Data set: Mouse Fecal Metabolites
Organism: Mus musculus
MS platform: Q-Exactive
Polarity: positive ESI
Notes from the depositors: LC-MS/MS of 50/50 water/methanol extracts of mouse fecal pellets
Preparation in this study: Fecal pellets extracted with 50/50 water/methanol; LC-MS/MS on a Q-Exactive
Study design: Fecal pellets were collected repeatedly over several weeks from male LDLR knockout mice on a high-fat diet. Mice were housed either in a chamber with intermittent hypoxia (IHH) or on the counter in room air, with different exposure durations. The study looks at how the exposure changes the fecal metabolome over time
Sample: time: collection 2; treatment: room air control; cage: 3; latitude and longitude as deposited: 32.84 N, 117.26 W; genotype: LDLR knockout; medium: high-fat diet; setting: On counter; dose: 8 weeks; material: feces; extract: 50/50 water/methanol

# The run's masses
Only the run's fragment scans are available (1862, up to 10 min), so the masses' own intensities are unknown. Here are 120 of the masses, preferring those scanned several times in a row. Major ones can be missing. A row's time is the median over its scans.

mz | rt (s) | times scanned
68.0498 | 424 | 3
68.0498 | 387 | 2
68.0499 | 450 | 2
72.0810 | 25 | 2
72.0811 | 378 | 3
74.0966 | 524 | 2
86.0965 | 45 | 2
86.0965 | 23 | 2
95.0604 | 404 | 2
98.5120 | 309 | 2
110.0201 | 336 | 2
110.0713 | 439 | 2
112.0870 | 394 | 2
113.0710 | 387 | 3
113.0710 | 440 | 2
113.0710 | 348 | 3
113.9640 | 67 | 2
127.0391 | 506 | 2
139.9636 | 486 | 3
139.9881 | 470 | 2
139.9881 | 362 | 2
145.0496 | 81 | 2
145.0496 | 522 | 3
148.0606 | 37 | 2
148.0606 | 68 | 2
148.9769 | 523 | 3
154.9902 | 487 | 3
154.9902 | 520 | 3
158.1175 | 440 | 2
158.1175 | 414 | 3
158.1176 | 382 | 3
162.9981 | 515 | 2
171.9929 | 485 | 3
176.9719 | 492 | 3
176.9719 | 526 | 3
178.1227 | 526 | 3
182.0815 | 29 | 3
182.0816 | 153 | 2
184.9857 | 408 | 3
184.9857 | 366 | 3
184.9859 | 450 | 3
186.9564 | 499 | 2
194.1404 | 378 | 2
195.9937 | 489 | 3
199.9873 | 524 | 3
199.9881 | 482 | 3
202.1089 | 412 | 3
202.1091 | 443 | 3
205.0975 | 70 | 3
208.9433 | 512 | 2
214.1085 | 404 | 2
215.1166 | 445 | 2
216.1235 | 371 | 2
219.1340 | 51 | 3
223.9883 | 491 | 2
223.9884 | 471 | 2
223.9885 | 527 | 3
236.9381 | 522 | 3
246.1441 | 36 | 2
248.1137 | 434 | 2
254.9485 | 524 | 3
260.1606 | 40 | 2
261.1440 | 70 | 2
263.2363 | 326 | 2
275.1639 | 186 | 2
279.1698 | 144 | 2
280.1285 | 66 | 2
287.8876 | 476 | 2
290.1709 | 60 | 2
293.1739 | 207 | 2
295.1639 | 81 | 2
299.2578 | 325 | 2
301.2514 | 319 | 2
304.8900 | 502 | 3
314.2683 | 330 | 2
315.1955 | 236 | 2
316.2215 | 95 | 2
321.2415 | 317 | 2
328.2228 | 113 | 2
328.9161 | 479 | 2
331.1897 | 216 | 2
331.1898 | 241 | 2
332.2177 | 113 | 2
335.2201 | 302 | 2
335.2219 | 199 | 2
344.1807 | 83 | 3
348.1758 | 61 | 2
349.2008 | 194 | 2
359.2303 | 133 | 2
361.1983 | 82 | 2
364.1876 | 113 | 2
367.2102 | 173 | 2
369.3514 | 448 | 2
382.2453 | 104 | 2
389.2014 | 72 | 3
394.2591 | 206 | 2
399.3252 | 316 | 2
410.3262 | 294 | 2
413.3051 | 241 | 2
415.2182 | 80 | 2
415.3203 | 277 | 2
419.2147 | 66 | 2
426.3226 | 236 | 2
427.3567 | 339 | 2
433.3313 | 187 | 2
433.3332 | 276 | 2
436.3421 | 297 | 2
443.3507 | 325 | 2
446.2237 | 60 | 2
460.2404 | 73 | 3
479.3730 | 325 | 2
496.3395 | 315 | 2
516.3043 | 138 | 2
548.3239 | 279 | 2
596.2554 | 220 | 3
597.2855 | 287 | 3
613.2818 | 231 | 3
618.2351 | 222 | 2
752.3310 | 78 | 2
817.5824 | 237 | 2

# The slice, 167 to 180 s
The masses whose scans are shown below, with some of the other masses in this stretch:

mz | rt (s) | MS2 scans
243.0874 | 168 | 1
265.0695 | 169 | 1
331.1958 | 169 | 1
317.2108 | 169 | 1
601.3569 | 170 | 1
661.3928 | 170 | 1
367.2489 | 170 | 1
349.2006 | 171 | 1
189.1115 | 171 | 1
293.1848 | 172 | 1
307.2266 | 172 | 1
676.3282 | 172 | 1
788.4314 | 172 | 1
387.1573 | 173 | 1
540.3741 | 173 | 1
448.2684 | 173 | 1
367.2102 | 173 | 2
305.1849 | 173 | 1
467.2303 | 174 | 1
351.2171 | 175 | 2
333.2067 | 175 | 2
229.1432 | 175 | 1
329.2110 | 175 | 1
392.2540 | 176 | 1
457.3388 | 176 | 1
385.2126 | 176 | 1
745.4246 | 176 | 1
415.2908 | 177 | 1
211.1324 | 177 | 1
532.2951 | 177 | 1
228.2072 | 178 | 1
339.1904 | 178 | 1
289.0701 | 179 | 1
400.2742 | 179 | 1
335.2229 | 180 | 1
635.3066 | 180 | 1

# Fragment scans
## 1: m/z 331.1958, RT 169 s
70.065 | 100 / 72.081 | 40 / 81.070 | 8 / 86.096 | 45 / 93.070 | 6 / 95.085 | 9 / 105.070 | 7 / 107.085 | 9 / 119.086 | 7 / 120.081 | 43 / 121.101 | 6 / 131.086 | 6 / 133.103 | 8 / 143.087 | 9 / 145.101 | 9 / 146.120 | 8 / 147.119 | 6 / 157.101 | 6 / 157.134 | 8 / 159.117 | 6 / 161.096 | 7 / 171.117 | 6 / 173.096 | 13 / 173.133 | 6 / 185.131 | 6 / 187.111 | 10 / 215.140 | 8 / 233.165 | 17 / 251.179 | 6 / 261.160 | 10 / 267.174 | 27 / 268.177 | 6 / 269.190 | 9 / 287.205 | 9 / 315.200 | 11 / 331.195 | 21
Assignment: Small ions: 173.133 C13H17+, 145.101 C11H13+, 131.086 C10H11+, 121.101 C9H13+, 120.081 C8H10N+, 119.086 C9H11+, 107.085 C8H11+, 105.070 C8H9+, 95.085 C7H11+, 93.070 C7H9+, 86.096 C5H12N+, 81.070 C6H9+, 72.081 C4H10N+, 70.065 C4H8N+. Often a marker: 120.081 (phenylalanine immonium), 86.096 (leucine or isoleucine immonium), 70.065 (proline immonium); isomers are possible.

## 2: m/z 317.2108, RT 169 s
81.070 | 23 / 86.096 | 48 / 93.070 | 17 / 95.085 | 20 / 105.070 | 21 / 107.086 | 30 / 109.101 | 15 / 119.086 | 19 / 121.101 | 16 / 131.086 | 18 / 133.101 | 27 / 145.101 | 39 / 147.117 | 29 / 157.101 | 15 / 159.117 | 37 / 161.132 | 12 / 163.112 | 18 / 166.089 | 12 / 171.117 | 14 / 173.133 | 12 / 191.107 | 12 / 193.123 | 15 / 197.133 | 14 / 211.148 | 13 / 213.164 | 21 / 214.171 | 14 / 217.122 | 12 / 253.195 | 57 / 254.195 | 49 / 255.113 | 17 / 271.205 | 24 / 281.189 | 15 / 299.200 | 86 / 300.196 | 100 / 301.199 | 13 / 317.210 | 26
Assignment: Losses from the precursor: H2O to 299.200, 2 H2O to 281.189, CH2O2 to 271.205, CH2O2 + H2O to 253.195. Small ions: 147.117 C11H15+, 145.101 C11H13+, 133.101 C10H13+, 131.086 C10H11+, 121.101 C9H13+, 119.086 C9H11+, 109.101 C8H13+, 107.086 C8H11+, 105.070 C8H9+, 95.085 C7H11+, 93.070 C7H9+, 86.096 C5H12N+, 81.070 C6H9+. Often a marker: 86.096 (leucine or isoleucine immonium); isomers are possible.

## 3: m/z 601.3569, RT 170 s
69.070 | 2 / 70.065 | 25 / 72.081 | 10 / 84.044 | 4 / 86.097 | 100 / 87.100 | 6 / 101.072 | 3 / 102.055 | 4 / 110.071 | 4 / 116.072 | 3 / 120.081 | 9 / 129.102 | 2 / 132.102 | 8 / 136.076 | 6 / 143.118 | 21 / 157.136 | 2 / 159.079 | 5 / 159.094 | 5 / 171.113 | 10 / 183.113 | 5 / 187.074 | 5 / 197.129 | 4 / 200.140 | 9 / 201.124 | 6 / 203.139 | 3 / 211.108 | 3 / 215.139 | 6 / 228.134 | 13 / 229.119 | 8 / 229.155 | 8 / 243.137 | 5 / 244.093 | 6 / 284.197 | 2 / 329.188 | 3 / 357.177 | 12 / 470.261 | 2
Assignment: Ion C27H49N6O9+, likely [M+H]+ of C27H48N6O9; structure open. This scan alone may not settle the call.
Peak formulas, by exact mass:
- 357.177 = C15H25N4O6+
- 244.093 = C9H14N3O5+
- 229.155 = C11H21N2O3+
- 228.134 = C10H18N3O3+
- 215.139 = C10H19N2O3+
- 201.124 = C9H17N2O3+
- 200.140 = C9H18N3O2+
- 197.129 = C10H17N2O2+
- 183.113 = C9H15N2O2+
- 171.113 = C8H15N2O2+
- 143.118 = C7H15N2O+
- 136.076 = C8H10NO+
- 132.102 = C6H14NO2+
- 120.081 = C8H10N+
- 110.071 = C5H8N3+
- 86.097 = C5H12N+
- 84.044 = C4H6NO+
- 72.081 = C4H10N+
- 70.065 = C4H8N+

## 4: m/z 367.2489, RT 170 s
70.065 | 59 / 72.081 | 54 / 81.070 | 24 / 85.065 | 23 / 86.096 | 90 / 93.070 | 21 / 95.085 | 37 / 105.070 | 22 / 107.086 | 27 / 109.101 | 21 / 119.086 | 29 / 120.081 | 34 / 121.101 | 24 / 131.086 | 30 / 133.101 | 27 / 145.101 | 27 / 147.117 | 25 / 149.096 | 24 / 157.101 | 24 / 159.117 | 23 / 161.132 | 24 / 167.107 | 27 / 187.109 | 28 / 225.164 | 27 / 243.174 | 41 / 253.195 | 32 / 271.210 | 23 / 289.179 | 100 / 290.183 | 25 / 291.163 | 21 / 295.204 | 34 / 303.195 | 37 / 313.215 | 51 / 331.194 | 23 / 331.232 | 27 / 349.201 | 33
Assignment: Small ions: 157.101 C12H13+, 147.117 C11H15+, 145.101 C11H13+, 133.101 C10H13+, 131.086 C10H11+, 121.101 C9H13+, 120.081 C8H10N+, 119.086 C9H11+, 109.101 C8H13+, 107.086 C8H11+, 105.070 C8H9+, 95.085 C7H11+, 93.070 C7H9+, 86.096 C5H12N+, 81.070 C6H9+, 72.081 C4H10N+, 70.065 C4H8N+. Often a marker: 120.081 (phenylalanine immonium), 86.096 (leucine or isoleucine immonium), 70.065 (proline immonium); isomers are possible.

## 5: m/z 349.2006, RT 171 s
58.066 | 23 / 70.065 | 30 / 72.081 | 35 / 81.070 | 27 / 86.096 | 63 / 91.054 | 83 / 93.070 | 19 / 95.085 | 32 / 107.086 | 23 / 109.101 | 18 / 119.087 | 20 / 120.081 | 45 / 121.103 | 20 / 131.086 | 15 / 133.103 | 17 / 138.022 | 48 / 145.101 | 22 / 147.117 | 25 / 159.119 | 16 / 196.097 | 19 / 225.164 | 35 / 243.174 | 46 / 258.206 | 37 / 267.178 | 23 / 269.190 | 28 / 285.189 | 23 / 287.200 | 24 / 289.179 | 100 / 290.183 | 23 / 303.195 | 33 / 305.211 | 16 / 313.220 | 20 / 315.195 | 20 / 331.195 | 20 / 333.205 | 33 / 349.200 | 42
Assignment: Losses from the precursor: CO2 to 305.211, CH2O2 to 303.195, C2H4O2 to 289.179. Small ions: 147.117 C11H15+, 145.101 C11H13+, 131.086 C10H11+, 121.103 C9H13+, 120.081 C8H10N+, 109.101 C8H13+, 107.086 C8H11+, 95.085 C7H11+, 93.070 C7H9+, 91.054 C7H7+, 86.096 C5H12N+, 81.070 C6H9+, 72.081 C4H10N+, 70.065 C4H8N+, 58.066 C3H8N+. Often a marker: 120.081 (phenylalanine immonium), 91.054 (benzyl or tropylium), 86.096 (leucine or isoleucine immonium); isomers are possible.

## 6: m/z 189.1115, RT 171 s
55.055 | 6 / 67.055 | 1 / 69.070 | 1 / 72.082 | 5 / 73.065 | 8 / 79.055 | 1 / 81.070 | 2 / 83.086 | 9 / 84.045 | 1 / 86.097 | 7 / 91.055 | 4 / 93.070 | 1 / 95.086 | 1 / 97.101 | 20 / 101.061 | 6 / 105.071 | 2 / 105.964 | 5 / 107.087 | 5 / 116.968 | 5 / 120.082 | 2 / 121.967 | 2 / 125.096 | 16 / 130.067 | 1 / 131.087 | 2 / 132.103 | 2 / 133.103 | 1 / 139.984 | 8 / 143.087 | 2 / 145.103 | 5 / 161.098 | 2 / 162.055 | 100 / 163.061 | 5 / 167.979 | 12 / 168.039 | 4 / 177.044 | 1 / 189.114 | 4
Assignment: Ion C9H17O4+, likely [M+H]+ of C9H16O4; structure open. Some main peaks are unassigned, so the spectrum may be mixed.

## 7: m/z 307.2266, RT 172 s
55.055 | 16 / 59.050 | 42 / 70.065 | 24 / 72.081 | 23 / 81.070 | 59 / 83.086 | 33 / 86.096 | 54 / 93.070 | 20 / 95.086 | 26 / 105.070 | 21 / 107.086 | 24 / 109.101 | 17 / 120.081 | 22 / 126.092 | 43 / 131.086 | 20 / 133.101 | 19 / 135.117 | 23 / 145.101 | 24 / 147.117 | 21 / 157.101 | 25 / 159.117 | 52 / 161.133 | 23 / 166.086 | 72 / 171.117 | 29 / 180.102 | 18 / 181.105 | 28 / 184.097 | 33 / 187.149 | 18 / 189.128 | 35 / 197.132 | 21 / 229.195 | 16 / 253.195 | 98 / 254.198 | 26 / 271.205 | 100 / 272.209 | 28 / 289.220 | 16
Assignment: Losses from the precursor: 2 H2O to 271.205, 3 H2O to 253.195. Small ions: 161.133 C12H17+, 159.117 C12H15+, 147.117 C11H15+, 145.101 C11H13+, 135.117 C10H15+, 133.101 C10H13+, 131.086 C10H11+, 109.101 C8H13+, 107.086 C8H11+, 105.070 C8H9+, 95.086 C7H11+, 93.070 C7H9+, 86.096 C5H12N+, 83.086 C6H11+, 81.070 C6H9+, 72.081 C4H10N+, 70.065 C4H8N+, 59.050 C3H7O+, 55.055 C4H7+. Often a marker: 86.096 (leucine or isoleucine immonium), 70.065 (proline immonium); isomers are possible.

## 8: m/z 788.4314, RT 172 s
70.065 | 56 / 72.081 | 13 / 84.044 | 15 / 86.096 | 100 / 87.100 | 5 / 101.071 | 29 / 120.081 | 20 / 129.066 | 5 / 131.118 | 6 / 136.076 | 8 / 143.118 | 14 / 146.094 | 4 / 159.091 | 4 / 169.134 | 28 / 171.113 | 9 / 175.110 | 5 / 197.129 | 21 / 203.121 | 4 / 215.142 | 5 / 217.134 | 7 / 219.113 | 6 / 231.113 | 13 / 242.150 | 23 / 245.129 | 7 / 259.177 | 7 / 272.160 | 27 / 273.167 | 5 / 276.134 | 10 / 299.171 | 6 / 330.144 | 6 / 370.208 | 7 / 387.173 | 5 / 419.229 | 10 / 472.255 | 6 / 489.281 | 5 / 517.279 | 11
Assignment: Ion C37H58N9O10+, likely [M+H]+ of C37H57N9O10; structure open. Class: Polypeptides.
Peak formulas, by exact mass:
- 273.167 = C10H21N6O3+
- 259.177 = C11H23N4O3+
- 245.129 = C14H17N2O2+
- 242.150 = C11H20N3O3+
- 231.113 = C13H15N2O2+
- 219.113 = C12H15N2O2+
- 217.134 = C13H17N2O+
- 197.129 = C10H17N2O2+
- 171.113 = C8H15N2O2+
- 169.134 = C9H17N2O+
- 159.091 = C10H11N2+
- 143.118 = C7H15N2O+
- 136.076 = C8H10NO+
- 131.118 = C6H15N2O+
- 129.066 = C5H9N2O2+
- 120.081 = C8H10N+
- 101.071 = C4H9N2O+
- 86.096 = C5H12N+
- 84.044 = C4H6NO+
- 72.081 = C4H10N+
- 70.065 = C4H8N+

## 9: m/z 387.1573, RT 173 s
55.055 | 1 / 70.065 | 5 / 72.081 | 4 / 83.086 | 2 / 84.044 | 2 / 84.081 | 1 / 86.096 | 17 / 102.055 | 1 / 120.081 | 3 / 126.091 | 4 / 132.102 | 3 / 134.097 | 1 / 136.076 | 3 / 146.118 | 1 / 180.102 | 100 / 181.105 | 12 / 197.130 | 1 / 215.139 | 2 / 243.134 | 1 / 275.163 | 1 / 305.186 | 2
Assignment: Tentative formulas, best first: C17H27N2O6S+, score 0.11. Small ions: 86.096 C5H12N+. Often a marker: 86.096 (leucine or isoleucine immonium); isomers are possible.

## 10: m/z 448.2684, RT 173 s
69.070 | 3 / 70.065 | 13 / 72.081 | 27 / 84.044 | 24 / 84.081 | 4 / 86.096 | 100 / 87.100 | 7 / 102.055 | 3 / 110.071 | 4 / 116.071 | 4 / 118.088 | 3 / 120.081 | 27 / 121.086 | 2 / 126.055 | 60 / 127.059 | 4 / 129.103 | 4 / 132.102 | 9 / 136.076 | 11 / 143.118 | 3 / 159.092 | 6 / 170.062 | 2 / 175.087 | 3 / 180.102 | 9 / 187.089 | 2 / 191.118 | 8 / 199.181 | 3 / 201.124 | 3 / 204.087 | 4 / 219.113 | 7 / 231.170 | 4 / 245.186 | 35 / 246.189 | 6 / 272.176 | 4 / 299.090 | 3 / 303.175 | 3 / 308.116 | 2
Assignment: Small ions: 120.081 C8H10N+, 86.096 C5H12N+, 84.044 C4H6NO+, 72.081 C4H10N+, 70.065 C4H8N+. Often a marker: 120.081 (phenylalanine immonium), 86.096 (leucine or isoleucine immonium), 84.044 (glutamate or glutamine fragment); isomers are possible.

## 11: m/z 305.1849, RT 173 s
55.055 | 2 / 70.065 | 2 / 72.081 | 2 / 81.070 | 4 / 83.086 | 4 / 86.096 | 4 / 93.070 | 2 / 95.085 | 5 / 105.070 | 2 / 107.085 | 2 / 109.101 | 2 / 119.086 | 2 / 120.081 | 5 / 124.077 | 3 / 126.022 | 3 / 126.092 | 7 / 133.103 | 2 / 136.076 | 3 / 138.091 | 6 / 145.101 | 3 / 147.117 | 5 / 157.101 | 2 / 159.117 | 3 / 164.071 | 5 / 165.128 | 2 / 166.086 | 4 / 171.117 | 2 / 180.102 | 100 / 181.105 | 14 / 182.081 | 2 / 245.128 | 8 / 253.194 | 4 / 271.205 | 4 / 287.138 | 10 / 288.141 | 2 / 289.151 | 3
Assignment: Ion formula C17H25N2O3+; adduct and structure open. This scan alone may not settle the call.
Peak formulas, by exact mass:
- 245.128 = C14H17N2O2+
- 180.102 = C10H14NO2+
- 164.071 = C9H10NO2+
- 147.117 = C11H15+
- 138.091 = C8H12NO+
- 126.092 = C7H12NO+
- 120.081 = C8H10N+
- 95.085 = C7H11+
- 86.096 = C5H12N+
- 81.070 = C6H9+

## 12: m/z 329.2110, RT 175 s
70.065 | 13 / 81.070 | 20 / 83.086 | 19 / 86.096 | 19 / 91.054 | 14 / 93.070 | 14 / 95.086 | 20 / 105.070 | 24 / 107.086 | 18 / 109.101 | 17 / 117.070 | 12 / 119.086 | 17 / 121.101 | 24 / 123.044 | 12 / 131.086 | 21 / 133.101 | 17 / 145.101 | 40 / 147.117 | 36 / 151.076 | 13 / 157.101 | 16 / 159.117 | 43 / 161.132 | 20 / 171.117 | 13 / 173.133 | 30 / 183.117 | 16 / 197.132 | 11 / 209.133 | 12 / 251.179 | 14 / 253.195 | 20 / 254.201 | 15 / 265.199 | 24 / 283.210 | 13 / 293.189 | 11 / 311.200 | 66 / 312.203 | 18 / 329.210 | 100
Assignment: Losses from the precursor: H2O to 311.200, 2 H2O to 293.189. Small ions: 173.133 C13H17+, 159.117 C12H15+, 157.101 C12H13+, 147.117 C11H15+, 145.101 C11H13+, 133.101 C10H13+, 131.086 C10H11+, 121.101 C9H13+, 119.086 C9H11+, 117.070 C9H9+, 109.101 C8H13+, 107.086 C8H11+, 105.070 C8H9+, 95.086 C7H11+, 93.070 C7H9+, 91.054 C7H7+, 86.096 C5H12N+, 83.086 C6H11+, 81.070 C6H9+, 70.065 C4H8N+. Often a marker: 91.054 (benzyl or tropylium), 86.096 (leucine or isoleucine immonium), 70.065 (proline immonium); isomers are possible.

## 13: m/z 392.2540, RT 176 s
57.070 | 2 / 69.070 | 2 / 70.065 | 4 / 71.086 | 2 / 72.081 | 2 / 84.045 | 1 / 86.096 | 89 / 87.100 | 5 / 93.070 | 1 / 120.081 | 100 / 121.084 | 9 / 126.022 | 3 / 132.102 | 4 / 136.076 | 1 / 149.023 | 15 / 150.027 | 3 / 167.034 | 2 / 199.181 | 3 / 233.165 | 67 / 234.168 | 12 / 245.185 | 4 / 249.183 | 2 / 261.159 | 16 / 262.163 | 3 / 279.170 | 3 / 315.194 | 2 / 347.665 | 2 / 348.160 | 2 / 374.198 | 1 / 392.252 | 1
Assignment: Ion C21H34N3O4+, likely [M+H]+ of C21H33N3O4; structure open.
Peak formulas, by exact mass:
- 392.252 = C21H34N3O4+ (precursor)
- 261.159 = C15H21N2O2+
- 245.185 = C12H25N2O3+
- 233.165 = C14H21N2O+
- 149.023 = C8H5O3+
- 132.102 = C6H14NO2+
- 120.081 = C8H10N+
- 86.096 = C5H12N+
Structure candidates for C21H33N3O4 [M+H]+, most likely first:
- 9% Ile-Phe-Ile, CCC(C)C(N)C(=O)NC(Cc1ccccc1)C(=O)NC(C(=O)O)C(C)CC
- 7% Leu-Phe-Ile, CCC(C)C(NC(=O)C(Cc1ccccc1)NC(=O)C(N)CC(C)C)C(=O)O
- 5% Leu-Phe-Leu, CC(C)CC(N)C(=O)NC(Cc1ccccc1)C(=O)NC(CC(C)C)C(=O)O
- 3% Ile-Phe-Leu, CCC(C)C(N)C(=O)NC(Cc1ccccc1)C(=O)NC(CC(C)C)C(=O)O
- 76% none of these

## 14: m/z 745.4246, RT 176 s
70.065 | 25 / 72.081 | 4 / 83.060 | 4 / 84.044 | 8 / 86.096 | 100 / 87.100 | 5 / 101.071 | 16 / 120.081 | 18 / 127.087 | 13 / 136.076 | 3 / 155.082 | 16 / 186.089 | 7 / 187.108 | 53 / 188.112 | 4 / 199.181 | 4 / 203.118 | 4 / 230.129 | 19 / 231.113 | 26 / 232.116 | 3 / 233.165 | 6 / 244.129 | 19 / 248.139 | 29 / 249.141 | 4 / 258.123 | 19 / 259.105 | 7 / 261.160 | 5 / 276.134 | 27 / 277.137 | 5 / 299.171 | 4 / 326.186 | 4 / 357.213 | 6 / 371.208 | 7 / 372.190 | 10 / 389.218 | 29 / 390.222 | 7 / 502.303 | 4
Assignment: Ion formula probably C36H57N8O9+.
Peak formulas, by exact mass:
- 276.134 = C14H18N3O3+
- 258.123 = C14H16N3O2+
- 248.139 = C13H18N3O2+
- 233.165 = C14H21N2O+
- 231.113 = C13H15N2O2+
- 230.129 = C13H16N3O+
- 203.118 = C12H15N2O+
- 187.108 = C8H15N2O3+
- 155.082 = C7H11N2O2+
- 127.087 = C6H11N2O+
- 120.081 = C8H10N+
- 101.071 = C4H9N2O+
- 86.096 = C5H12N+
- 84.044 = C4H6NO+
- 70.065 = C4H8N+

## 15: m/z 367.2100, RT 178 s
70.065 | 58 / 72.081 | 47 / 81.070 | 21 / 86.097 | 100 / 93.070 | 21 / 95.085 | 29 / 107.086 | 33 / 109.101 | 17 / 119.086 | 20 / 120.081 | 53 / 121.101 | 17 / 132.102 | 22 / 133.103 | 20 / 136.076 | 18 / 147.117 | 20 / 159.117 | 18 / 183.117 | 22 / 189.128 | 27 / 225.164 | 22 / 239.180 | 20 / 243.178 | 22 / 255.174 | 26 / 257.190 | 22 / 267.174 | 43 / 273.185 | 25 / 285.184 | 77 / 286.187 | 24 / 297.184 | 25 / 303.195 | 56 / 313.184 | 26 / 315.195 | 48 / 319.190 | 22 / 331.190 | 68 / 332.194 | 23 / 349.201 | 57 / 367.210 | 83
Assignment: Losses from the precursor: H2O to 349.201, 2 H2O to 331.190, CH2O2 + H2O to 303.195. Small ions: 159.117 C12H15+, 147.117 C11H15+, 121.101 C9H13+, 120.081 C8H10N+, 119.086 C9H11+, 109.101 C8H13+, 107.086 C8H11+, 95.085 C7H11+, 93.070 C7H9+, 86.097 C5H12N+, 81.070 C6H9+, 72.081 C4H10N+, 70.065 C4H8N+. Often a marker: 120.081 (phenylalanine immonium), 86.097 (leucine or isoleucine immonium), 70.065 (proline immonium); isomers are possible.

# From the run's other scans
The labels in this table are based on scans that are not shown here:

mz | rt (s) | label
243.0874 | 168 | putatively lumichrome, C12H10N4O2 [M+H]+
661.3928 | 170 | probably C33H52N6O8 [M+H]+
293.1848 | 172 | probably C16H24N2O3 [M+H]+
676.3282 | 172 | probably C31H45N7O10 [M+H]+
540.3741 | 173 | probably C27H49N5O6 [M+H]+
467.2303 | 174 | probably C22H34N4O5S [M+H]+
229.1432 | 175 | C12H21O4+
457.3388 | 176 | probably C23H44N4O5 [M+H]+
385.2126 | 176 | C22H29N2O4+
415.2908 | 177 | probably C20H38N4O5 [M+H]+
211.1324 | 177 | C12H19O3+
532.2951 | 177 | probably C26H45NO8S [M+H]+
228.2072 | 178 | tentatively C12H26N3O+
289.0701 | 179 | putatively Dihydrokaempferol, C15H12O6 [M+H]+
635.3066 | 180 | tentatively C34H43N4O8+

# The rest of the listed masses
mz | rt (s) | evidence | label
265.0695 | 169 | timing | probably [M+Na]+ of the molecule that gives 243.0874 (putatively lumichrome)
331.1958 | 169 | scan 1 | no label
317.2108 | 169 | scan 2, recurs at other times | no label (perhaps background, or a peak's tail)
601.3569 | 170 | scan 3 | probably C27H48N6O9 [M+H]+
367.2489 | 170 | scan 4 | no label
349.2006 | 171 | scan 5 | no label
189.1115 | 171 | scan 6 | probably C9H16O4 [M+H]+ (the spectrum may be mixed)
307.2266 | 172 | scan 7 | no label
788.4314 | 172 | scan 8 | probably C37H57N9O10 [M+H]+
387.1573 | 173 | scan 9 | no label
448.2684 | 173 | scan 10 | no label
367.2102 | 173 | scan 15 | no label
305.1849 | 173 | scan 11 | probably C17H25N2O3+
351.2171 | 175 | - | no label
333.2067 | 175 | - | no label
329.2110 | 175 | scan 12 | no label
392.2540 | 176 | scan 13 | probably C21H33N3O4 [M+H]+
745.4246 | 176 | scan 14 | tentatively C36H57N8O9+
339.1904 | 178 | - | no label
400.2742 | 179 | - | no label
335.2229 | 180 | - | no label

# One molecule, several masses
- At 168 s, 2 masses probably come from one molecule, putatively lumichrome (C12H10N4O2): 243.0874 [M+H]+ and 265.0695 [M+Na]+.